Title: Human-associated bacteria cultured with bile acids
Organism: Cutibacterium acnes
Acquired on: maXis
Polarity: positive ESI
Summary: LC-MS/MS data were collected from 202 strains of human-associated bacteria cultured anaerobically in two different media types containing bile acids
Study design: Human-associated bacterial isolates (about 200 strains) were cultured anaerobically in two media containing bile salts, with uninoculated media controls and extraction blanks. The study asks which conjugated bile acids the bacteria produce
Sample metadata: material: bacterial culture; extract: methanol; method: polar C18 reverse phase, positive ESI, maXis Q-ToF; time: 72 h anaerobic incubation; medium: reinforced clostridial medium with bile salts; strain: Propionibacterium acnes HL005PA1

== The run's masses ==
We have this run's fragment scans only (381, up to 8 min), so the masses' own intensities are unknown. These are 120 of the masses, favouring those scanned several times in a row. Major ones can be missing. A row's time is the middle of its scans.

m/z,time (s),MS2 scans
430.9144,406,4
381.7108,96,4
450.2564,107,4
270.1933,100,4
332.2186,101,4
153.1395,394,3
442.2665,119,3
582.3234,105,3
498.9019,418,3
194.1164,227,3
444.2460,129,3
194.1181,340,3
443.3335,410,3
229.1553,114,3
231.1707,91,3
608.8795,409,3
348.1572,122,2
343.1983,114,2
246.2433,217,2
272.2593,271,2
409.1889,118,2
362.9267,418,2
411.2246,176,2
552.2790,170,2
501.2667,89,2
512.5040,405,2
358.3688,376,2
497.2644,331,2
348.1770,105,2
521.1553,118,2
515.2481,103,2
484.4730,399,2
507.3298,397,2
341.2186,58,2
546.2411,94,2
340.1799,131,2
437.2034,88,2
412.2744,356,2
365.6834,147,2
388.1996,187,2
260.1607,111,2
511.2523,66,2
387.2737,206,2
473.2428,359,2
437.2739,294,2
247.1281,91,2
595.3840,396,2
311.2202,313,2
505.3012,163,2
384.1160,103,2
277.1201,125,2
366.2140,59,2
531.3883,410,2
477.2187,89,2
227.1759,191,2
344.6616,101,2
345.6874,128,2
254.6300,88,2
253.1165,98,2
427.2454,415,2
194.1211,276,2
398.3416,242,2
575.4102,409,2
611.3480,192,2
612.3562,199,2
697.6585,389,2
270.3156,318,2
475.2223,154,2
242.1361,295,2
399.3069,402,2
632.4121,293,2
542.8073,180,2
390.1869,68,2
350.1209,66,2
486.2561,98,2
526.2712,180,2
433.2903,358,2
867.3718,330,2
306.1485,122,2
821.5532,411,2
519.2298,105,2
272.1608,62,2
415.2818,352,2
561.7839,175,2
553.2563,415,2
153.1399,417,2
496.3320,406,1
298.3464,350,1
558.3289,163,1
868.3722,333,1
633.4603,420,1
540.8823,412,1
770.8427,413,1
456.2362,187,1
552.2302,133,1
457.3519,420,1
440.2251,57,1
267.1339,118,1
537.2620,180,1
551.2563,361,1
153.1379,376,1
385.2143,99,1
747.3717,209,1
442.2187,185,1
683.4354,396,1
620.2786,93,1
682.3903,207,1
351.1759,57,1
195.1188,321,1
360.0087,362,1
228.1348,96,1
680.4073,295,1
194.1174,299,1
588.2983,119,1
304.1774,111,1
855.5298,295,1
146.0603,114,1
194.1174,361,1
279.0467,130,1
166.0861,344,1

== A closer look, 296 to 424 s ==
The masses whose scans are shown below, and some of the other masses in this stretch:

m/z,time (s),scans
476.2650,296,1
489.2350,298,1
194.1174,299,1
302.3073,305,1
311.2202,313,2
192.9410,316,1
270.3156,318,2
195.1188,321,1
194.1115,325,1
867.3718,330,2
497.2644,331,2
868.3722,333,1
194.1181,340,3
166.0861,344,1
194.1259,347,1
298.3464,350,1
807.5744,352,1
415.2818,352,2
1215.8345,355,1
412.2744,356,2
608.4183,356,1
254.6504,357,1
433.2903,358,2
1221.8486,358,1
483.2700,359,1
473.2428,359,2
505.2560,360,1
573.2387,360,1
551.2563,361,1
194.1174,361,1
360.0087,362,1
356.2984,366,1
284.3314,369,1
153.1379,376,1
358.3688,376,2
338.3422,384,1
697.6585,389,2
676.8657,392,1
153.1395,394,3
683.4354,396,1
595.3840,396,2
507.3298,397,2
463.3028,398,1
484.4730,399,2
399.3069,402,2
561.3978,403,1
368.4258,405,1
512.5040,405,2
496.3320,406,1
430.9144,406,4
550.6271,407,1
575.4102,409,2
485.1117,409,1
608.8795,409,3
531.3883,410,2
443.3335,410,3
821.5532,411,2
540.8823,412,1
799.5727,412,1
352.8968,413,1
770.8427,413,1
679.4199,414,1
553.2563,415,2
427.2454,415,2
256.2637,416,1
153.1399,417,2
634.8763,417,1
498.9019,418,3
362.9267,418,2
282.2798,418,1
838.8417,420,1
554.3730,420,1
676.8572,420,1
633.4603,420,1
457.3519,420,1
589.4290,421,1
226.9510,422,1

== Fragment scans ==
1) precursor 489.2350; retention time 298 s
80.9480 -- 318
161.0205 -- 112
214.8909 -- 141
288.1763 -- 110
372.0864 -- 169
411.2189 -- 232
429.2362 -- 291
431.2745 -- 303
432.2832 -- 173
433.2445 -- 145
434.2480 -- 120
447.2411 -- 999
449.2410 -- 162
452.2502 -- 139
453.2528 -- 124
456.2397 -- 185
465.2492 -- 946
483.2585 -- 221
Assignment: No confident formula. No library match.

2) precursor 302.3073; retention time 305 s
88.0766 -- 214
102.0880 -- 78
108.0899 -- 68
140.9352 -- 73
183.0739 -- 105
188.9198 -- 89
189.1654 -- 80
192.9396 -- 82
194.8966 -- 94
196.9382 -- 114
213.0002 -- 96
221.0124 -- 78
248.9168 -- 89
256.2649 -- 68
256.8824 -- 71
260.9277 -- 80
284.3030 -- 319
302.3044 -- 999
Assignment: The ion is C18H40NO2+. This scan alone may not settle the call.

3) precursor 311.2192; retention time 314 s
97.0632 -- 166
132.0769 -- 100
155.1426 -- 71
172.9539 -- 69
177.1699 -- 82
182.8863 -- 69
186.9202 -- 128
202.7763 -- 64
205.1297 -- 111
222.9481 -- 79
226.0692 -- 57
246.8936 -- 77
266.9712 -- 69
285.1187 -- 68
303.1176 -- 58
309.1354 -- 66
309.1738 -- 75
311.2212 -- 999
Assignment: Best ion formula, uncertain: C16H32NaO4+. Another ion of the same compound would help confirm this.

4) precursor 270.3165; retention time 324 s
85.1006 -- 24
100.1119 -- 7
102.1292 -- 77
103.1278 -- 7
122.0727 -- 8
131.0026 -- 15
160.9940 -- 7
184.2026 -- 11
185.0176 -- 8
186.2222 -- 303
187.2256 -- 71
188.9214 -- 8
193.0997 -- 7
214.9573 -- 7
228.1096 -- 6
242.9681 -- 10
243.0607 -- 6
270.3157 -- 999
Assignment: The ion is C18H40N+. Likely class: Organonitrogen compounds. This scan alone may not settle the call.
Peak assignments:
85.1006 C6H13+
186.2222 C12H28N+
270.3157 precursor

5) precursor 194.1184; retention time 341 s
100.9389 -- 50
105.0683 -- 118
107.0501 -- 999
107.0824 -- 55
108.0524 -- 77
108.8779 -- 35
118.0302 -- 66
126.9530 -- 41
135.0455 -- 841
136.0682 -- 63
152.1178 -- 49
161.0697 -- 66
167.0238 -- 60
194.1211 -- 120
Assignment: The ion is C11H16NO2+. This scan alone may not settle the call.
Peak assignments:
107.0501 C7H7O+
Chance of each structure for C11H16NO2 [M]+:
(4-carboxyphenyl)methyl-trimethylazanium, C[N+](C)(C)Cc1ccc(C(=O)O)cc1 (24%)
something else (76%)

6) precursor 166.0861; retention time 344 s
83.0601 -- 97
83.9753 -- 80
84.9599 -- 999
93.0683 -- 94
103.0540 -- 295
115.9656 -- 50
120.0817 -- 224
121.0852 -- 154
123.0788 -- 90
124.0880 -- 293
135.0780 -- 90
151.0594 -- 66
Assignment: The ion is C9H12NO2+. Much of the strong signal is not assigned to this ion.

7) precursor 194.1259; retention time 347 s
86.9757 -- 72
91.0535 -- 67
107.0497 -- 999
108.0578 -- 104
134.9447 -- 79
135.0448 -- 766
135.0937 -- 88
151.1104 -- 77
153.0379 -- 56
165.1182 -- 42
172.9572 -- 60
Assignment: No confident formula. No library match.

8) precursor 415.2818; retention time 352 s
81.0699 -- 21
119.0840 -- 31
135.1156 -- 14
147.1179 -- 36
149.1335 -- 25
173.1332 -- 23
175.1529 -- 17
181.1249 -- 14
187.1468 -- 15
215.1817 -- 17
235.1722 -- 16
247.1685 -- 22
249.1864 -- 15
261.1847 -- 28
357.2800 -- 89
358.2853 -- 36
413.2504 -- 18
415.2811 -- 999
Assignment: Tentatively Deoxycholic acid, CC(CCC(=O)O)C1CCC2C3CCC4CC(O)CCC4(C)C3CC(O)C12C or a related isomer (C24H40O4, [M+Na]+). Likely class: Steroids and steroid derivatives.
Peak assignments:
81.0699 C6H9+
173.1332 C13H17+
247.1685 C16H23O2+
261.1847 C17H25O2+
357.2800 C24H37O2+
415.2811 precursor
Chance of each structure for C24H40O4 [M+Na]+:
Deoxycholic acid, CC(CCC(=O)O)C1CCC2C3CCC4CC(O)CCC4(C)C3CC(O)C12C (7%)
1beta,3alpha-Dihydroxy-5beta-cholan-24-oic Acid, CC(CCC(=O)O)C1CCC2C3CCC4CC(O)CC(O)C4(C)C3CCC12C (4%)
ChenoDeoxyCholic acid, CC(CCC(=O)O)C1CCC2C3C(O)CC4CC(O)CCC4(C)C3CCC12C (4%)
Avideoxycholic acid, CC(CCC(=O)O)C1C(O)CC2C3CCC4CC(O)CCC4(C)C3CCC21C (3%)
Hyodeoxycholic acid, CC(CCC(=O)O)C1CCC2C3CC(O)C4CC(O)CCC4(C)C3CCC12C (3%)
something else (79%)

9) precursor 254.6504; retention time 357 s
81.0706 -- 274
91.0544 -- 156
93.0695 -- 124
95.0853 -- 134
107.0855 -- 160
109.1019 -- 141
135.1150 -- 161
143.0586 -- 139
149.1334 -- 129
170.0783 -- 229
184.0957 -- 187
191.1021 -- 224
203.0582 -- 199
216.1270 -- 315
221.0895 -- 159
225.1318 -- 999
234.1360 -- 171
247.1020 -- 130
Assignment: No confident formula. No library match.

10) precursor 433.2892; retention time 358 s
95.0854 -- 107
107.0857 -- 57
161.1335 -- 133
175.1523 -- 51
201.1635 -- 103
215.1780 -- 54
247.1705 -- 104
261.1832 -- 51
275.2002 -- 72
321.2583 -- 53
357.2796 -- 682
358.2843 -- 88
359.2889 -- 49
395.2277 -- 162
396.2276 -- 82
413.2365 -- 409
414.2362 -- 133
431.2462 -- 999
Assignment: Small ions: 107.0857 C8H11+, 95.0854 C7H11+. No confident formula. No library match.

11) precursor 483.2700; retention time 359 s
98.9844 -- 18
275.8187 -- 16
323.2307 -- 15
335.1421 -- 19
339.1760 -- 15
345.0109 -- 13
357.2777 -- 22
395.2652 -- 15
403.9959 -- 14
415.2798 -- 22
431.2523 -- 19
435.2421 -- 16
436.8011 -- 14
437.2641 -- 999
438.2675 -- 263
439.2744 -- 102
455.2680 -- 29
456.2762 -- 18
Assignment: Precursor loses CH2O2 to 437.2641. Tentative formulas, best first: C28H39N2O3S+, score 0.12. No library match.

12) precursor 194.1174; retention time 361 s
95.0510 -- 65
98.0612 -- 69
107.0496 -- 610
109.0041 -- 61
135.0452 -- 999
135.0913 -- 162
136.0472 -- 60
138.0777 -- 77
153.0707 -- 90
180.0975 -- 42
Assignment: The ion is C11H16NO2+. This scan alone may not settle the call.

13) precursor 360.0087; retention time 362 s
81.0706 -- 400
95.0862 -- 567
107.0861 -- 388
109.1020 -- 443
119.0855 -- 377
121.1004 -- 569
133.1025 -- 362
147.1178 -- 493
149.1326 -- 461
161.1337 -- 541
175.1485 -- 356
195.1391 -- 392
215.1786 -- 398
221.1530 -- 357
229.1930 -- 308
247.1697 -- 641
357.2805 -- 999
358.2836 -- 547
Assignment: Small ions: 149.1326 C11H17+, 121.1004 C9H13+, 119.0855 C9H11+, 109.1020 C8H13+, 107.0861 C8H11+, 95.0862 C7H11+, 81.0706 C6H9+. No confident formula. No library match.

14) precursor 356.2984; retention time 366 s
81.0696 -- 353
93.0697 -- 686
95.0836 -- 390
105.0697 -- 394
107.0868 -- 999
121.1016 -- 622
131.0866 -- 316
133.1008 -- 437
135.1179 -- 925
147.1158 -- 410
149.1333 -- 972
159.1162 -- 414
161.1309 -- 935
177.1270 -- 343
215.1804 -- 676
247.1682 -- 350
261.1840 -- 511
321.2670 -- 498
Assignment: Small ions: 149.1333 C11H17+, 133.1008 C10H13+, 121.1016 C9H13+, 105.0697 C8H9+, 93.0697 C7H9+, 81.0696 C6H9+. No confident formula. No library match.

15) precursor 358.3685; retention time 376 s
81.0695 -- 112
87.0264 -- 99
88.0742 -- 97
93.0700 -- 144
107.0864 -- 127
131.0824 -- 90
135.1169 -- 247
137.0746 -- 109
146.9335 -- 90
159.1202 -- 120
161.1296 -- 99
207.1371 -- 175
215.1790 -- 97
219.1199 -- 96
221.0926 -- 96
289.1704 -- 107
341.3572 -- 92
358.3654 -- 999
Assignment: Best ion formula, uncertain: C22H48NO2+.

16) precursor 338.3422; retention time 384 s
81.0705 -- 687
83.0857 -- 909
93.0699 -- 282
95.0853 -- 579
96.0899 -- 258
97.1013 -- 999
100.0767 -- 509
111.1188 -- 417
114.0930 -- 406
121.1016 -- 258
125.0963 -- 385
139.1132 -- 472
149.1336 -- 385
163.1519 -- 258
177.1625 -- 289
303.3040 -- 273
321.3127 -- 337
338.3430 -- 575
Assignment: A weak lead: FA 22:1 amide, C22H43NO, [M+H]+. This scan alone may not settle the call.
Peak assignments:
81.0705 C6H9+
83.0857 C6H11+
93.0699 C7H9+
95.0853 C7H11+
97.1013 C7H13+
100.0767 C5H10NO+
121.1016 C9H13+
125.0963 C8H13O+
303.3040 C22H39+
338.3430 precursor

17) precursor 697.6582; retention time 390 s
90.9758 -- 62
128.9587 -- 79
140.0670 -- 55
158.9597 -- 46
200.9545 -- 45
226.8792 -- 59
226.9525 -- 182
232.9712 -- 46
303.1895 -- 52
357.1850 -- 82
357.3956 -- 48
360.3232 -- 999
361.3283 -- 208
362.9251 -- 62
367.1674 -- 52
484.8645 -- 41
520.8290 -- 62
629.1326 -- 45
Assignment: Comes out with scan 16, and together they fit one molecule, C22H43NO, as [M+H]+ there and [2M+Na]+ here. The ion is then C44H86N2NaO2+.
Peak assignments:
360.3232 C22H43NNaO+

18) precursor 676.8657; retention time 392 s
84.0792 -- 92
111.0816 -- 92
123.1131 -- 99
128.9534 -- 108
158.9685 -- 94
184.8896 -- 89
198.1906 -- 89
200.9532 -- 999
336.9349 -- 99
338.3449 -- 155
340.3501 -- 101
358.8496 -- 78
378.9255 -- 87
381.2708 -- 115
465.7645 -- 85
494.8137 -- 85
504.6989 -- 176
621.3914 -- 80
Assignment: Reads as inorganic or metal-containing ion. This scan alone may not settle the call.

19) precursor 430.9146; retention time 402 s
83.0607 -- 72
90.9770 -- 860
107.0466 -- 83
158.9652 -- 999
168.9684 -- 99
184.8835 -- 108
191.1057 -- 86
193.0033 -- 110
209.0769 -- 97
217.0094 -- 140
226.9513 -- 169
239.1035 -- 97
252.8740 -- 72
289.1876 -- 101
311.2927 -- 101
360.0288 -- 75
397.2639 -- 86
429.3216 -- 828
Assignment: Reads as salt cluster ion.

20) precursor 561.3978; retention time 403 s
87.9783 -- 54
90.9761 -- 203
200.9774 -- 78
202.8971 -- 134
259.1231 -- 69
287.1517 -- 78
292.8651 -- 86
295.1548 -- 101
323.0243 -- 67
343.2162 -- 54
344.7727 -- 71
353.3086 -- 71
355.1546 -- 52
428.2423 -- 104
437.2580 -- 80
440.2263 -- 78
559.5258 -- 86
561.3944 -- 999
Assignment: Best ion formula, uncertain: C28H58NaO9+. This scan alone may not settle the call.

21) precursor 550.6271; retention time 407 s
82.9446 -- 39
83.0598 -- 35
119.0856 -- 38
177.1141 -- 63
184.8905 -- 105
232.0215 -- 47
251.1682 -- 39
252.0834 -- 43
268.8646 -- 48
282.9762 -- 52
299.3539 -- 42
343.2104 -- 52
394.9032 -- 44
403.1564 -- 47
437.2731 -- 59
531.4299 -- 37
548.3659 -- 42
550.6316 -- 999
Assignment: Best ion formula, uncertain: C38H80N+. This scan alone may not settle the call.

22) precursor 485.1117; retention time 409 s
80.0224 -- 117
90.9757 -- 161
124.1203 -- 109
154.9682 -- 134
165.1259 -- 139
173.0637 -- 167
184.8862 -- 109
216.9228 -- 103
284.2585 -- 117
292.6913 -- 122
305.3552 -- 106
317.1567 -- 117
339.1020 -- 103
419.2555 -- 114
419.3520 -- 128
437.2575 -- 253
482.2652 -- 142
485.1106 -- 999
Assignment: Best ion formula, uncertain: C23H21F3N2NaO3S+. Another ion of the same compound would help confirm this.

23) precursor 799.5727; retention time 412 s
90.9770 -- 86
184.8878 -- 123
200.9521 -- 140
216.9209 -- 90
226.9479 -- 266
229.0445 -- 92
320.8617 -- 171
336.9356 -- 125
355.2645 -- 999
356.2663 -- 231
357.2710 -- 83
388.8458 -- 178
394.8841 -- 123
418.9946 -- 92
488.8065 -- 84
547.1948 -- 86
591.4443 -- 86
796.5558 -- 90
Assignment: Best ion formula, uncertain: C48H79O9+. This scan alone may not settle the call. Much of the strong signal is not assigned to this ion.

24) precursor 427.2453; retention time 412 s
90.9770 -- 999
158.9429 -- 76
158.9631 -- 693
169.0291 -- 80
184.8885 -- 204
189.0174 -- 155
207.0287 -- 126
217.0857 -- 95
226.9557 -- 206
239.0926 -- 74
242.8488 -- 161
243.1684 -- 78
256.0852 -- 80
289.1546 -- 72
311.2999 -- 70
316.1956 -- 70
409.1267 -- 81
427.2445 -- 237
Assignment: Best ion formula, uncertain: C24H36NaO5+. This scan alone may not settle the call. Much of the strong signal is not assigned to this ion.

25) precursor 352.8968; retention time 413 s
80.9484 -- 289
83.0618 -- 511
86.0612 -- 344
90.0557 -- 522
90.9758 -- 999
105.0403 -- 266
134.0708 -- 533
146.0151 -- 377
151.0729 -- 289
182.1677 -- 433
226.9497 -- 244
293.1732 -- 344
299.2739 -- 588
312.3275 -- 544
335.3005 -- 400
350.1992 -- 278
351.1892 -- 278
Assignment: Small ions: 134.0708 C7H8N3+, 90.0557 C3H8NO2+. No confident formula. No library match.

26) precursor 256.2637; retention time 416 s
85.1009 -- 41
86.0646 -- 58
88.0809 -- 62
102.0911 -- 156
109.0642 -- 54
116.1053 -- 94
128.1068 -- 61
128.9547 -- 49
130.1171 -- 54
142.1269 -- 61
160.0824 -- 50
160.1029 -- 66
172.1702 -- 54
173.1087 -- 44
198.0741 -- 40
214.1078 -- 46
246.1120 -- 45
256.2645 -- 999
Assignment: Best ion formula, uncertain: C16H34NO+.

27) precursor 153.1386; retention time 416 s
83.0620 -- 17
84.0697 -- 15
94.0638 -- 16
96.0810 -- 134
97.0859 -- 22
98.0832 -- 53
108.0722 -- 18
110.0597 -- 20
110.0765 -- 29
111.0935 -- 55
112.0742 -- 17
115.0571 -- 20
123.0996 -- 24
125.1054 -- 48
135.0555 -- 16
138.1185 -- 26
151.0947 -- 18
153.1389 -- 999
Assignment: The ion is C9H17N2+.

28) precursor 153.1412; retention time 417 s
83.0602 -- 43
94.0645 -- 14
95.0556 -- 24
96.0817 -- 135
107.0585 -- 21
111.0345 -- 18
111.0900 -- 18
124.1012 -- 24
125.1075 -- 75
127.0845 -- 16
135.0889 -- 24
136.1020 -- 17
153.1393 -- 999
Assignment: Small ions: 96.0817 C6H10N+. No confident formula. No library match.

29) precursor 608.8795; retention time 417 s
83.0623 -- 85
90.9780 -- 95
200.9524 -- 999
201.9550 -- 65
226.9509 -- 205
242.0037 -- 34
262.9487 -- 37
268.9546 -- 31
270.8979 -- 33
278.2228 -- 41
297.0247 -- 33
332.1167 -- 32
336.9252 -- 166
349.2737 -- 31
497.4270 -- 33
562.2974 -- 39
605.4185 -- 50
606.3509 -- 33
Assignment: Reads as inorganic or metal-containing ion.

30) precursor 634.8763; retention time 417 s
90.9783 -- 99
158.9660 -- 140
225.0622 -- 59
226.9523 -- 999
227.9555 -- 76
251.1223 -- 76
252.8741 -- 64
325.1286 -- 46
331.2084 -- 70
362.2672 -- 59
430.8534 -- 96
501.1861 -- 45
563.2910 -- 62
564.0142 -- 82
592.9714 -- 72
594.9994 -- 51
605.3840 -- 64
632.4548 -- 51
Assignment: Reads as salt cluster ion. This scan alone may not settle the call.

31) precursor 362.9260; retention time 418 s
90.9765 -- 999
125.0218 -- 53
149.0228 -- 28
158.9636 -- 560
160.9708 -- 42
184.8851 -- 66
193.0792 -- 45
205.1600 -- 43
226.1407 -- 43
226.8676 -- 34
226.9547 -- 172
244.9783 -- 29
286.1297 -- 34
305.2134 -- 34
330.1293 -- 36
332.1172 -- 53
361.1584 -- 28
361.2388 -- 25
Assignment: Reads as salt cluster ion.

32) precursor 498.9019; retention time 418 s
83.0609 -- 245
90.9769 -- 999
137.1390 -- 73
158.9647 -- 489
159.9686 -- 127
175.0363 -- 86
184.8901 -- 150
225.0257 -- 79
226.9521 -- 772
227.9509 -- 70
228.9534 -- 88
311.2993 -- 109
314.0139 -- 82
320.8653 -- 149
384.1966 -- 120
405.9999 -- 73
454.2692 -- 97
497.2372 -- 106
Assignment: Reads as salt cluster ion. This scan alone may not settle the call.

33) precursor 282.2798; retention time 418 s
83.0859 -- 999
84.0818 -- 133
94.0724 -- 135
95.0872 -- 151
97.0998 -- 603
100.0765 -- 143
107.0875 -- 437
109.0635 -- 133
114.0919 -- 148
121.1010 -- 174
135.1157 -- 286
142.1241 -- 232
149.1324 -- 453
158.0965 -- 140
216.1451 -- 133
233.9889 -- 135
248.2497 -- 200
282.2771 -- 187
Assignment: A weak lead: FA 18:1 amide, C18H35NO, [M+H]+.

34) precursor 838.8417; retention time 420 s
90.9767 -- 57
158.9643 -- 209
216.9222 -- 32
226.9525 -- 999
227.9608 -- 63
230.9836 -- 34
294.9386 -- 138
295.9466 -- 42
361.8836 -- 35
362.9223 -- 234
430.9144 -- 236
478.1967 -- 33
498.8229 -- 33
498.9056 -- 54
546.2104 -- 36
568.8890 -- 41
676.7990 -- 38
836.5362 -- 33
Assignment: Reads as salt cluster ion.

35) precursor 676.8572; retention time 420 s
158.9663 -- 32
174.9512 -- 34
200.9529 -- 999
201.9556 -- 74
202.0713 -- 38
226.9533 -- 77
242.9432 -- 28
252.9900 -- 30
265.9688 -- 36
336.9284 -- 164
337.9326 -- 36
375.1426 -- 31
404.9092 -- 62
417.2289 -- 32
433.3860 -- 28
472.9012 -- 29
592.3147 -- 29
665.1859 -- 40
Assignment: Reads as inorganic or metal-containing ion.

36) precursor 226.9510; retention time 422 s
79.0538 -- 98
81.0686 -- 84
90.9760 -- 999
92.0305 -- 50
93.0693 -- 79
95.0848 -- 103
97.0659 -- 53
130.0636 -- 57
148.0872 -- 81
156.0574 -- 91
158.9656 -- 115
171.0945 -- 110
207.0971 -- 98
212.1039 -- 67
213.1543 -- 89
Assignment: No confident formula. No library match.

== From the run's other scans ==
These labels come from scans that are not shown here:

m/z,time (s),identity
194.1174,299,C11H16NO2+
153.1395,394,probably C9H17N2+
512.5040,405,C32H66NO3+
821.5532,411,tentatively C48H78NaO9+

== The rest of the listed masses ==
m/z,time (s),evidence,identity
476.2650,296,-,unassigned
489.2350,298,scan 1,unassigned
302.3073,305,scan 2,probably C18H40NO2+
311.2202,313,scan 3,tentatively C16H32NaO4+
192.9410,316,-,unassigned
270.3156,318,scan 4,probably C18H40N+
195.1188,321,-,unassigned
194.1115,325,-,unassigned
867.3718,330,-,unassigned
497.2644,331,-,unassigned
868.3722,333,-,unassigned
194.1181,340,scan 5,probably C11H16NO2+
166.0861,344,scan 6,probably C9H12NO2+ (the spectrum may be mixed)
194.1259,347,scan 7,unassigned
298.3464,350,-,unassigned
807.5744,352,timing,probably [2M+Na]+ of the molecule that gives 415.2818 (tentatively Deoxycholic acid or an isomer)
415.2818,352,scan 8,"tentatively Deoxycholic acid or an isomer, C24H40O4 [M+Na]+"
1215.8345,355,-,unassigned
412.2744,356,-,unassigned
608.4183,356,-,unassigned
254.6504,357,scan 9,unassigned
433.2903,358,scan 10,unassigned
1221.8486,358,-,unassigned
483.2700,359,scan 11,unassigned
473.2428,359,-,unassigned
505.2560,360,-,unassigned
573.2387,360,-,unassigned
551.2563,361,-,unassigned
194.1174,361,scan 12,probably C11H16NO2+
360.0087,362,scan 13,unassigned
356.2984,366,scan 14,unassigned
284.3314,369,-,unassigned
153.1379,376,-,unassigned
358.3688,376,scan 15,tentatively C22H48NO2+
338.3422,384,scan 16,"tentatively FA 22:1 amide, C22H43NO [M+H]+, usually a lab contaminant"
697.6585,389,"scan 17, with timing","probably [2M+Na]+ of the molecule that gives 338.3422 (tentatively FA 22:1 amide), usually a lab contaminant"
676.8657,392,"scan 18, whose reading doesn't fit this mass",unassigned
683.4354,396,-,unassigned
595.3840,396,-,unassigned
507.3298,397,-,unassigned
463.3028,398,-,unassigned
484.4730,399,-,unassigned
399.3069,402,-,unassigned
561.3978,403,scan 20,tentatively C28H58NaO9+
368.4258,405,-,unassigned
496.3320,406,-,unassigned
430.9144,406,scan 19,probably a salt cluster ion
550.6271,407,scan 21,tentatively C38H80N+
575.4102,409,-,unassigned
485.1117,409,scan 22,tentatively C23H21F3N2NaO3S+
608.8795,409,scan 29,probably an inorganic or metal-containing ion
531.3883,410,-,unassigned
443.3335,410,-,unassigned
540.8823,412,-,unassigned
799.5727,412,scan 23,tentatively C48H79O9+ (the spectrum may be mixed)
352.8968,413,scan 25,unassigned
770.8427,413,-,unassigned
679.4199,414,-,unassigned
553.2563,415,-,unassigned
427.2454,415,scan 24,tentatively C24H36NaO5+ (the spectrum may be mixed)
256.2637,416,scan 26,tentatively C16H34NO+
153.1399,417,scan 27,probably C9H17N2+
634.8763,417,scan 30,probably a salt cluster ion
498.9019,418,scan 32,probably a salt cluster ion
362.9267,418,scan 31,probably a salt cluster ion
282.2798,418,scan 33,"tentatively FA 18:1 amide, C18H35NO [M+H]+, usually a lab contaminant"
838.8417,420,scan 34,probably a salt cluster ion
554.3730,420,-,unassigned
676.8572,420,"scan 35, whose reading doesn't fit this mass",unassigned
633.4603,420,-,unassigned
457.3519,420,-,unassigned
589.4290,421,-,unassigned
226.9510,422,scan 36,unassigned

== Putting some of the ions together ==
- At 352 s, 2 masses probably come from one molecule, tentatively Deoxycholic acid or an isomer (C24H40O4): 415.2818 [M+Na]+ and 807.5744 [2M+Na]+.
- At 384 s, 2 masses probably come from one molecule, tentatively FA 22:1 amide (C22H43NO), usually a lab contaminant: 338.3422 [M+H]+ and 697.6585 [2M+Na]+.